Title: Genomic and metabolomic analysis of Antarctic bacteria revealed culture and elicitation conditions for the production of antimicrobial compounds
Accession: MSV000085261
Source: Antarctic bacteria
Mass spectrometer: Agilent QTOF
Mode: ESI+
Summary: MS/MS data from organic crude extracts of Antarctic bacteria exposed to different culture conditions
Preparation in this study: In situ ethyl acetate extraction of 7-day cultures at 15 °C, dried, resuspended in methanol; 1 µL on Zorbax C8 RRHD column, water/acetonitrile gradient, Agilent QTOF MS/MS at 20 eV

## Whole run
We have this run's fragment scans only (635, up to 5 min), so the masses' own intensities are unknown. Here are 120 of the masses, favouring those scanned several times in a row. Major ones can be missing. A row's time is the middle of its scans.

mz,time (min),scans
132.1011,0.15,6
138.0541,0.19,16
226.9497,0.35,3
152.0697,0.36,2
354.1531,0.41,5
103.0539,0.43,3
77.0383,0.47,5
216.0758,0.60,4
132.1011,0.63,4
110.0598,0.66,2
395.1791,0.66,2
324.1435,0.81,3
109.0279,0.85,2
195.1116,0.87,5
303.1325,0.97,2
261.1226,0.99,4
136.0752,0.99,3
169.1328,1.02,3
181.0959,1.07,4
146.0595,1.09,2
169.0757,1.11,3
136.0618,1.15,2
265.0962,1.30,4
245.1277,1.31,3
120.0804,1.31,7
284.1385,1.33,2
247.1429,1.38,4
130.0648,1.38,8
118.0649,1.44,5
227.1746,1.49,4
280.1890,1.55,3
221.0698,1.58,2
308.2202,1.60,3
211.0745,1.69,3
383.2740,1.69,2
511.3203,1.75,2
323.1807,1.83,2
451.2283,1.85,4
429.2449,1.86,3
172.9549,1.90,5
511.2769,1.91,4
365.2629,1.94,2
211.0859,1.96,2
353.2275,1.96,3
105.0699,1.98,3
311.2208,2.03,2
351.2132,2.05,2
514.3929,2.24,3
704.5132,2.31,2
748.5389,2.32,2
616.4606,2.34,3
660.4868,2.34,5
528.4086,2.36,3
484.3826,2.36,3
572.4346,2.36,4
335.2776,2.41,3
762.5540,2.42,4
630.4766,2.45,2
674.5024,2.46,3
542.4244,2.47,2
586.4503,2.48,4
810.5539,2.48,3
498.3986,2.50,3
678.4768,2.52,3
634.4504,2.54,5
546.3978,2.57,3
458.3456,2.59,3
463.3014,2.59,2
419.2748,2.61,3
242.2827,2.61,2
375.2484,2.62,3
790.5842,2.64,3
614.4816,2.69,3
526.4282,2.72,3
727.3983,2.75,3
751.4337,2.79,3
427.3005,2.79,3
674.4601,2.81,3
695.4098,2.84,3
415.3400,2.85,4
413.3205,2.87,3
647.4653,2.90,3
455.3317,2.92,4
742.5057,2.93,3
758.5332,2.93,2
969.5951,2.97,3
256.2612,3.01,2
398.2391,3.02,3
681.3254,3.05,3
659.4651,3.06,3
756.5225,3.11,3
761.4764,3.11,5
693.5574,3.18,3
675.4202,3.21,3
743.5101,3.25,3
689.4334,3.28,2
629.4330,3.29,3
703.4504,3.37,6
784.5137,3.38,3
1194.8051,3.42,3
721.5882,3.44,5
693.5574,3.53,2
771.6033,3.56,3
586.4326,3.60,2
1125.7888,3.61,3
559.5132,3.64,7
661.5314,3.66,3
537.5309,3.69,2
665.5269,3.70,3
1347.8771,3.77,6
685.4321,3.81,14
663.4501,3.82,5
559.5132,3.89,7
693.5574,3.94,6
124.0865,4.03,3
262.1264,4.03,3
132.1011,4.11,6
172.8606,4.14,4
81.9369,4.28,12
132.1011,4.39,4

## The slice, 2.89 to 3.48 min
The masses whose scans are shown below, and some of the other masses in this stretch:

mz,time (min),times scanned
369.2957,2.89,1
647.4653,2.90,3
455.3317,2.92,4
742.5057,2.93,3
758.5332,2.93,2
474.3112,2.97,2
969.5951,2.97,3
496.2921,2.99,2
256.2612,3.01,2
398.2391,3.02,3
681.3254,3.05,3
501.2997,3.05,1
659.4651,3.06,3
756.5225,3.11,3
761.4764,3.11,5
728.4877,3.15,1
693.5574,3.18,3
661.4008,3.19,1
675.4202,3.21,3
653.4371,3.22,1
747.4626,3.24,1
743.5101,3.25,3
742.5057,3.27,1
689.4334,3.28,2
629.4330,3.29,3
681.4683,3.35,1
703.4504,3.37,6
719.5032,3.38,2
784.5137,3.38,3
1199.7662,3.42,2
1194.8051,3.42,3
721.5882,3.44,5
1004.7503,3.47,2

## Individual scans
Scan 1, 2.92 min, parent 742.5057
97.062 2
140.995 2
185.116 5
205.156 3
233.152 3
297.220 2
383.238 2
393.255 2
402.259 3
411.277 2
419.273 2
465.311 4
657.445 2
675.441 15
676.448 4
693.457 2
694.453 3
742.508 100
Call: Ion formula probably C40H72NO11+. A better scan would help confirm this.
Annotated peaks: 742.508: C40H72NO11+ precursor | 694.453: C38H64NO10+ | 693.457: C39H65O10+ | 675.441: C39H63O9+ | 393.255: C30H33+ | 297.220: C21H29O+ | 233.152: C15H21O2+ | 185.116: C10H17O3+

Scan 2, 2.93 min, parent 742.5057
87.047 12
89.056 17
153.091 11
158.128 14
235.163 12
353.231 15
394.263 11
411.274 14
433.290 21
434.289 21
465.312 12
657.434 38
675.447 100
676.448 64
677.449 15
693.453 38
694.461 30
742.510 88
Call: Composition C40H72NO11+; not identified further. A better scan would help confirm this.
Annotated peaks: 742.510: C40H72NO11+ precursor | 693.453: C39H65O10+ | 675.447: C39H63O9+ | 657.434: C39H61O8+ | 434.289: C25H40NO5+ | 433.290: C26H41O5+ | 411.274: C23H39O6+ | 353.231: C20H33O5+ | 153.091: C9H13O2+

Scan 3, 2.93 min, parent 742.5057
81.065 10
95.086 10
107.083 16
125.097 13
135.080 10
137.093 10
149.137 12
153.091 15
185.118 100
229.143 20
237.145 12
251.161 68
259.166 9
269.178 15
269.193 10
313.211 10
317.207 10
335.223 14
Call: Tentatively Nigericin, COC1CC(CC2CCC(C)C(C(C)C(=O)O)O2)OC2(OC(C)(C3CCC(C)(C4OC(C5OC(O)(CO)C(C)CC5C)CC4C)O3)CC2C)C1C (C40H68O11, [M+NH4]+).
Candidates for C40H68O11 [M+NH4]+, with the chance of each: Nigericin, COC1CC(CC2CCC(C)C(C(C)C(=O)O)O2)OC2(OC(C)(C3CCC(C)(C4OC(C5OC(O)(CO)C(C)CC5C)CC4C)O3)CC2C)C1C, p=57% | other, p=43%
Annotated peaks: 335.223: C20H31O4+ | 317.207: C20H29O3+ | 259.166: C17H23O2+ | 251.161: C15H23O3+ | 229.143: C12H21O4+ | 185.118: C10H17O3+ | 153.091: C9H13O2+ | 135.080: C9H11O+ | 125.097: C8H13O+ | 95.086: C7H11+

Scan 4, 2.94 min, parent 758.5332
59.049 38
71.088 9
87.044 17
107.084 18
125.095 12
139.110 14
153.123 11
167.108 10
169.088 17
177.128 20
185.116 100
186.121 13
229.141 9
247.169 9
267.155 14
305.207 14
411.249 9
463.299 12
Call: Small ions: 87.044 C4H7O2+, 59.049 C3H7O+.

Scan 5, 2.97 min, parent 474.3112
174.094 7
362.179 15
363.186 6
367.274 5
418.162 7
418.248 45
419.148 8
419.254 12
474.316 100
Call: Ion formula probably C28H45NO3P+. A better scan would help confirm this.

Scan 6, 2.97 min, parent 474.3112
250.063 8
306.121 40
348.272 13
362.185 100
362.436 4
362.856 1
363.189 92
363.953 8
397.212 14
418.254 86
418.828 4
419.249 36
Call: Ion formula probably C28H45NO3P+. A better scan would help confirm this. Much of the strong signal is not assigned to this ion.

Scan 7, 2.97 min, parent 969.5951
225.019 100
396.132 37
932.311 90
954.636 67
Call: Ion formula probably C56H88N2NaO6P2+. Another ion of the same compound would help confirm this.

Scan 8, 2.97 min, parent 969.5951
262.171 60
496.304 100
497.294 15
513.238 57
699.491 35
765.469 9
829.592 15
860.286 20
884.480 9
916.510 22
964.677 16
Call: Ion formula probably C56H88N2NaO6P2+. Another ion of the same compound would help confirm this.

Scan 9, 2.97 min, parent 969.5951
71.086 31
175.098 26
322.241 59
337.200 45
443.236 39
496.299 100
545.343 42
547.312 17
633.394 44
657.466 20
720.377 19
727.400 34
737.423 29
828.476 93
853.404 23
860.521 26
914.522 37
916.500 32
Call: Ion formula probably C56H88N2NaO6P2+. Another ion of the same compound would help confirm this.
Annotated peaks: 828.476: C48H73NNaO5P2+ | 71.086: C5H11+

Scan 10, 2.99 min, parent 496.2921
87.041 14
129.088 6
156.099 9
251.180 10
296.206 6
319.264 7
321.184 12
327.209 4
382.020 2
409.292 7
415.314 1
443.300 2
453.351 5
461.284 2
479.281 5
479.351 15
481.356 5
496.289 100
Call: Ion formula probably C28H44NNaO3P+. Another ion of the same compound would help confirm this.

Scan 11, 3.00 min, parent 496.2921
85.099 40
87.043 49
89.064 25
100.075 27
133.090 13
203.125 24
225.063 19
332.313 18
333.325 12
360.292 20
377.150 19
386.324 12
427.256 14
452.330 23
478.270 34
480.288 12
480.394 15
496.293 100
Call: Ion formula probably C28H44NNaO3P+. Another ion of the same compound would help confirm this.

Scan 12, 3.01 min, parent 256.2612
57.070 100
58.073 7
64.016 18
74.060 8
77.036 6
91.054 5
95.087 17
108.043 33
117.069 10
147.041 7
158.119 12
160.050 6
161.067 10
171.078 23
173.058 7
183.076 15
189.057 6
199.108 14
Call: Composition C16H34NO+; not identified further. A better scan would help confirm this.

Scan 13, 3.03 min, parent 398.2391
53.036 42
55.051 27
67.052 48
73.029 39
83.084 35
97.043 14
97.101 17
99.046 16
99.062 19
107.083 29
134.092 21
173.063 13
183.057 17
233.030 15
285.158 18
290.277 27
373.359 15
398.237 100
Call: Small ions: 97.101 C7H13+, 83.084 C6H11+, 73.029 C3H5O2+.

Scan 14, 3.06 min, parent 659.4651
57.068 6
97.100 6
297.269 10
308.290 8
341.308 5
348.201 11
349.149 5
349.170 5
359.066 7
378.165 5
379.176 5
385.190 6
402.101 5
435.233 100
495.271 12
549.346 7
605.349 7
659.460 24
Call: Small ions: 97.100 C7H13+, 57.068 C4H9+.

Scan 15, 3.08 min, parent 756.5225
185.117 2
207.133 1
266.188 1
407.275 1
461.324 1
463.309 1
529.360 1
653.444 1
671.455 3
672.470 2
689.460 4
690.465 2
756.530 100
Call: Candidate ion formulas, none certain: C41H74NO11+ 0.31.

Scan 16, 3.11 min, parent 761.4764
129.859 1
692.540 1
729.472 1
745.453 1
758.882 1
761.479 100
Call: Ion formula probably C41H70NaO11+. Another ion of the same compound would help confirm this.

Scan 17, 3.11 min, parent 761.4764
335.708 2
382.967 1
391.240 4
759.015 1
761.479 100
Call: Ion formula probably C41H70NaO11+. Another ion of the same compound would help confirm this.

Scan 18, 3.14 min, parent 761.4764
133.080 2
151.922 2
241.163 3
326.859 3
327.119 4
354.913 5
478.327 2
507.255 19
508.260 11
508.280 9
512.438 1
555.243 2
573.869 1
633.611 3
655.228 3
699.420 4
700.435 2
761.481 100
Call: Ion formula probably C41H70NaO11+. Another ion of the same compound would help confirm this.

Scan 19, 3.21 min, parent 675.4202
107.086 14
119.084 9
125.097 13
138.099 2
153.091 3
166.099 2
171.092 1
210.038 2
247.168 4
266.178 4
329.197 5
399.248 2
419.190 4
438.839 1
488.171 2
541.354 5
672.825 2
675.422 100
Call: C40H60NaO7+; most likely C40H60O7 as [M+Na]+. No structure assigned. A better scan would help confirm this.
Annotated peaks: 675.422: C40H60NaO7+ precursor | 541.354: C33H49O6+ | 329.197: C17H29O6+ | 153.091: C9H13O2+ | 125.097: C8H13O+ | 107.086: C8H11+

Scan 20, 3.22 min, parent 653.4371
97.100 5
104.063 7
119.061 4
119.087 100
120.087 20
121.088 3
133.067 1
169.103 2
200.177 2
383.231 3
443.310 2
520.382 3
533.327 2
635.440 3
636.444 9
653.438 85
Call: Appears at about the same time as scan 19, and together they fit one molecule, C40H60O7, as [M+Na]+ there and [M+H]+ here. That would make the ion C40H61O7+.

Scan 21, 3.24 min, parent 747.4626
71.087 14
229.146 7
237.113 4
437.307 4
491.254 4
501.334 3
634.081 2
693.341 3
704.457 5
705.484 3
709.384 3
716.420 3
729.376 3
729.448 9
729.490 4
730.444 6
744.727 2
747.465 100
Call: Composition C40H68NaO11+; not identified further. A better scan would help confirm this.

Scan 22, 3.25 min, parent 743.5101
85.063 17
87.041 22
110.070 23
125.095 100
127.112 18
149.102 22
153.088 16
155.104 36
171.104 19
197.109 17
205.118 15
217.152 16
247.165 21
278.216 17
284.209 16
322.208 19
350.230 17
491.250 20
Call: Ion formula probably C40H72NO11+. What was isolated is the M+1 isotope of that ion.

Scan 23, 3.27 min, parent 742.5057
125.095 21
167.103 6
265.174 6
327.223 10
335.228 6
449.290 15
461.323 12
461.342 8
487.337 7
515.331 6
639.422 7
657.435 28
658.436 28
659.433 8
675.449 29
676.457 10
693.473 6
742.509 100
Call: Ion formula probably C40H72NO11+.
Annotated peaks: 742.509: C40H72NO11+ precursor | 676.457: C35H66NO11+ | 675.449: C39H63O9+ | 659.433: C35H63O11+ | 657.435: C39H61O8+ | 639.422: C39H59O7+ | 461.342: C25H49O7+ | 461.323: C28H45O5+ | 449.290: C26H41O6+ | 125.095: C8H13O+

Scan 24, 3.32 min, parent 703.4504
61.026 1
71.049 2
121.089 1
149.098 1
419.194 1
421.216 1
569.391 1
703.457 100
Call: C42H64NaO7+; most likely C42H64O7 as [M+Na]+. No structure assigned. A better scan would help confirm this.
Candidates for C42H64O7 [M+Na]+, with the chance of each: CCCCCCCCCCCCCCCCCC(=O)OCC(O)C1OC(c2ccc(C)c(C)c2)OC2COC(c3ccc(C)c(C)c3)OC21, p=35% | other, p=65%
Annotated peaks: 703.457: C42H64NaO7+ precursor | 421.216: C21H34NaO7+ | 71.049: C4H7O+

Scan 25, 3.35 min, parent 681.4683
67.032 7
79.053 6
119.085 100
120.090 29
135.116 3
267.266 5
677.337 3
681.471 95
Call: Comes out with scan 24, and together they fit one molecule, C42H64O7, as [M+Na]+ there and [M+H]+ here. From this scan alone: Ion formula probably C35H70O10P+.
Annotated peaks: 681.471: C35H70O10P+ precursor | 267.266: C18H35O+ | 119.085: C9H11+ | 79.053: C6H7+

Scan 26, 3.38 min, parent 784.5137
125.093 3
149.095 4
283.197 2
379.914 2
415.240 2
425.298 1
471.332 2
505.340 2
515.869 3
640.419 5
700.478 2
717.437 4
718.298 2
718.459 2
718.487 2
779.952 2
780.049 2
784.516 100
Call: Ion formula probably C42H74NO12+. A better scan would help confirm this.
Annotated peaks: 784.516: C42H74NO12+ precursor | 718.487: C41H68NO9+ | 700.478: C41H66NO8+ | 640.419: C31H62NO12+ | 471.332: C26H47O7+ | 415.240: C32H31+ | 149.095: C10H13O+

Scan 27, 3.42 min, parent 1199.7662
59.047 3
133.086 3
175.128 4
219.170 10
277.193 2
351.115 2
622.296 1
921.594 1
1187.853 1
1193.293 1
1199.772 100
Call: Tentatively Antioxidant 1010, CC(C)(C)c1cc(CCC(=O)OCC(COC(=O)CCc2cc(C(C)(C)C)c(O)c(C(C)(C)C)c2)(COC(=O)CCc2cc(C(C)(C)C)c(O)c(C(C)(C)C)c2)COC(=O)CCc2cc(C(C)(C)C)c(O)c(C(C)(C)C)c2)cc(C(C)(C)C)c1O (C73H108O12, [M+Na]+). A better scan would help confirm this.
Candidates for C73H108O12 [M+Na]+, with the chance of each: Antioxidant 1010, CC(C)(C)c1cc(CCC(=O)OCC(COC(=O)CCc2cc(C(C)(C)C)c(O)c(C(C)(C)C)c2)(COC(=O)CCc2cc(C(C)(C)C)c(O)c(C(C)(C)C)c2)COC(=O)CCc2cc(C(C)(C)C)c(O)c(C(C)(C)C)c2)cc(C(C)(C)C)c1O, p=59% | other, p=41%
Annotated peaks: 1199.772: C73H108NaO12+ precursor | 219.170: C13H24NaO+

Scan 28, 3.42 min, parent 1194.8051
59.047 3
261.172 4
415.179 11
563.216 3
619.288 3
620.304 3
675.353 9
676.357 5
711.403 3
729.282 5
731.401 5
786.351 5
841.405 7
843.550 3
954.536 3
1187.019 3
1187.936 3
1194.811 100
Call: Elutes with scan 27, and the two masses fit one molecule, C73H108O12, as [M+Na]+ there and [M+NH4]+ here. So this ion is probably C73H112NO12+.
Annotated peaks: 1194.811: C73H112NO12+ precursor | 954.536: C56H76NO12+ | 843.550: C56H75O6+ | 841.405: C49H61O12+ | 786.351: C44H52NO12+ | 731.401: C40H59O12+ | 729.282: C41H45O12+ | 711.403: C41H59O10+ | 676.357: C43H50NO6+ | 675.353: C40H51O9+ | 415.179: C16H31O12+

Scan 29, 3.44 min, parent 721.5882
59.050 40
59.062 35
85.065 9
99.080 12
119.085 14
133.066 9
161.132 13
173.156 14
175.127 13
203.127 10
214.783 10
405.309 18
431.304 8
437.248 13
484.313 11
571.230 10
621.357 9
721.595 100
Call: Ion formula probably C51H77O2+. A better scan would help confirm this.

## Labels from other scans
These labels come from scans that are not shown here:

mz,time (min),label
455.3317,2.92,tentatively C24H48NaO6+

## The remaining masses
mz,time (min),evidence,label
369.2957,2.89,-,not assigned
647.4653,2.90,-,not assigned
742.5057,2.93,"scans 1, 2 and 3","tentatively Nigericin, C40H68O11 [M+NH4]+"
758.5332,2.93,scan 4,not assigned
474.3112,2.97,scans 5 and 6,tentatively C28H45NO3P+
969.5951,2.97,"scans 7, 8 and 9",tentatively C56H88N2NaO6P2+
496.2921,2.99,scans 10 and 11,tentatively C28H44NNaO3P+
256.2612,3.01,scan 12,probably C16H34NO+
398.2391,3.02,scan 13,not assigned
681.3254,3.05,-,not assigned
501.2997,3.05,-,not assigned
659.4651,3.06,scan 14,not assigned
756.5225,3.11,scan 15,not assigned
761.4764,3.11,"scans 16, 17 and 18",tentatively C41H70NaO11+
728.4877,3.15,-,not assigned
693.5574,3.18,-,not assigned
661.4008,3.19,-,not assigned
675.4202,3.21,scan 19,probably C40H60O7 [M+Na]+
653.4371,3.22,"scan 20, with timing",probably [M+H]+ of the molecule that gives 675.4202 (C40H60O7)
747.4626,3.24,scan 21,probably C40H68NaO11+
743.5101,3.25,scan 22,perhaps an isotope peak of C40H72NO11+
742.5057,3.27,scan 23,tentatively C40H72NO11+
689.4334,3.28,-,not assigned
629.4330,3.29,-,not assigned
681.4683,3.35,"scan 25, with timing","tentatively C35H70O10P+, though it may just be [M+H]+ of the molecule that gives 703.4504 (C42H64O7)"
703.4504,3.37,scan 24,probably C42H64O7 [M+Na]+
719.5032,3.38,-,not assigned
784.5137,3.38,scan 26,tentatively C42H74NO12+
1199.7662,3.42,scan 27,"tentatively Antioxidant 1010, C73H108O12 [M+Na]+, usually a lab contaminant"
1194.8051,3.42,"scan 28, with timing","probably [M+NH4]+ of the molecule that gives 1199.7662 (tentatively Antioxidant 1010), usually a lab contaminant"
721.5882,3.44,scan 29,tentatively C51H77O2+
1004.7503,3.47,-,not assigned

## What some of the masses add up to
- At 3.21 min, 2 masses probably come from one molecule, C40H60O7: 675.4202 [M+Na]+ and 653.4371 [M+H]+.
- At 3.42 min, 2 masses probably come from one molecule, tentatively Antioxidant 1010 (C73H108O12), usually a lab contaminant: 1199.7662 [M+Na]+ and 1194.8051 [M+NH4]+.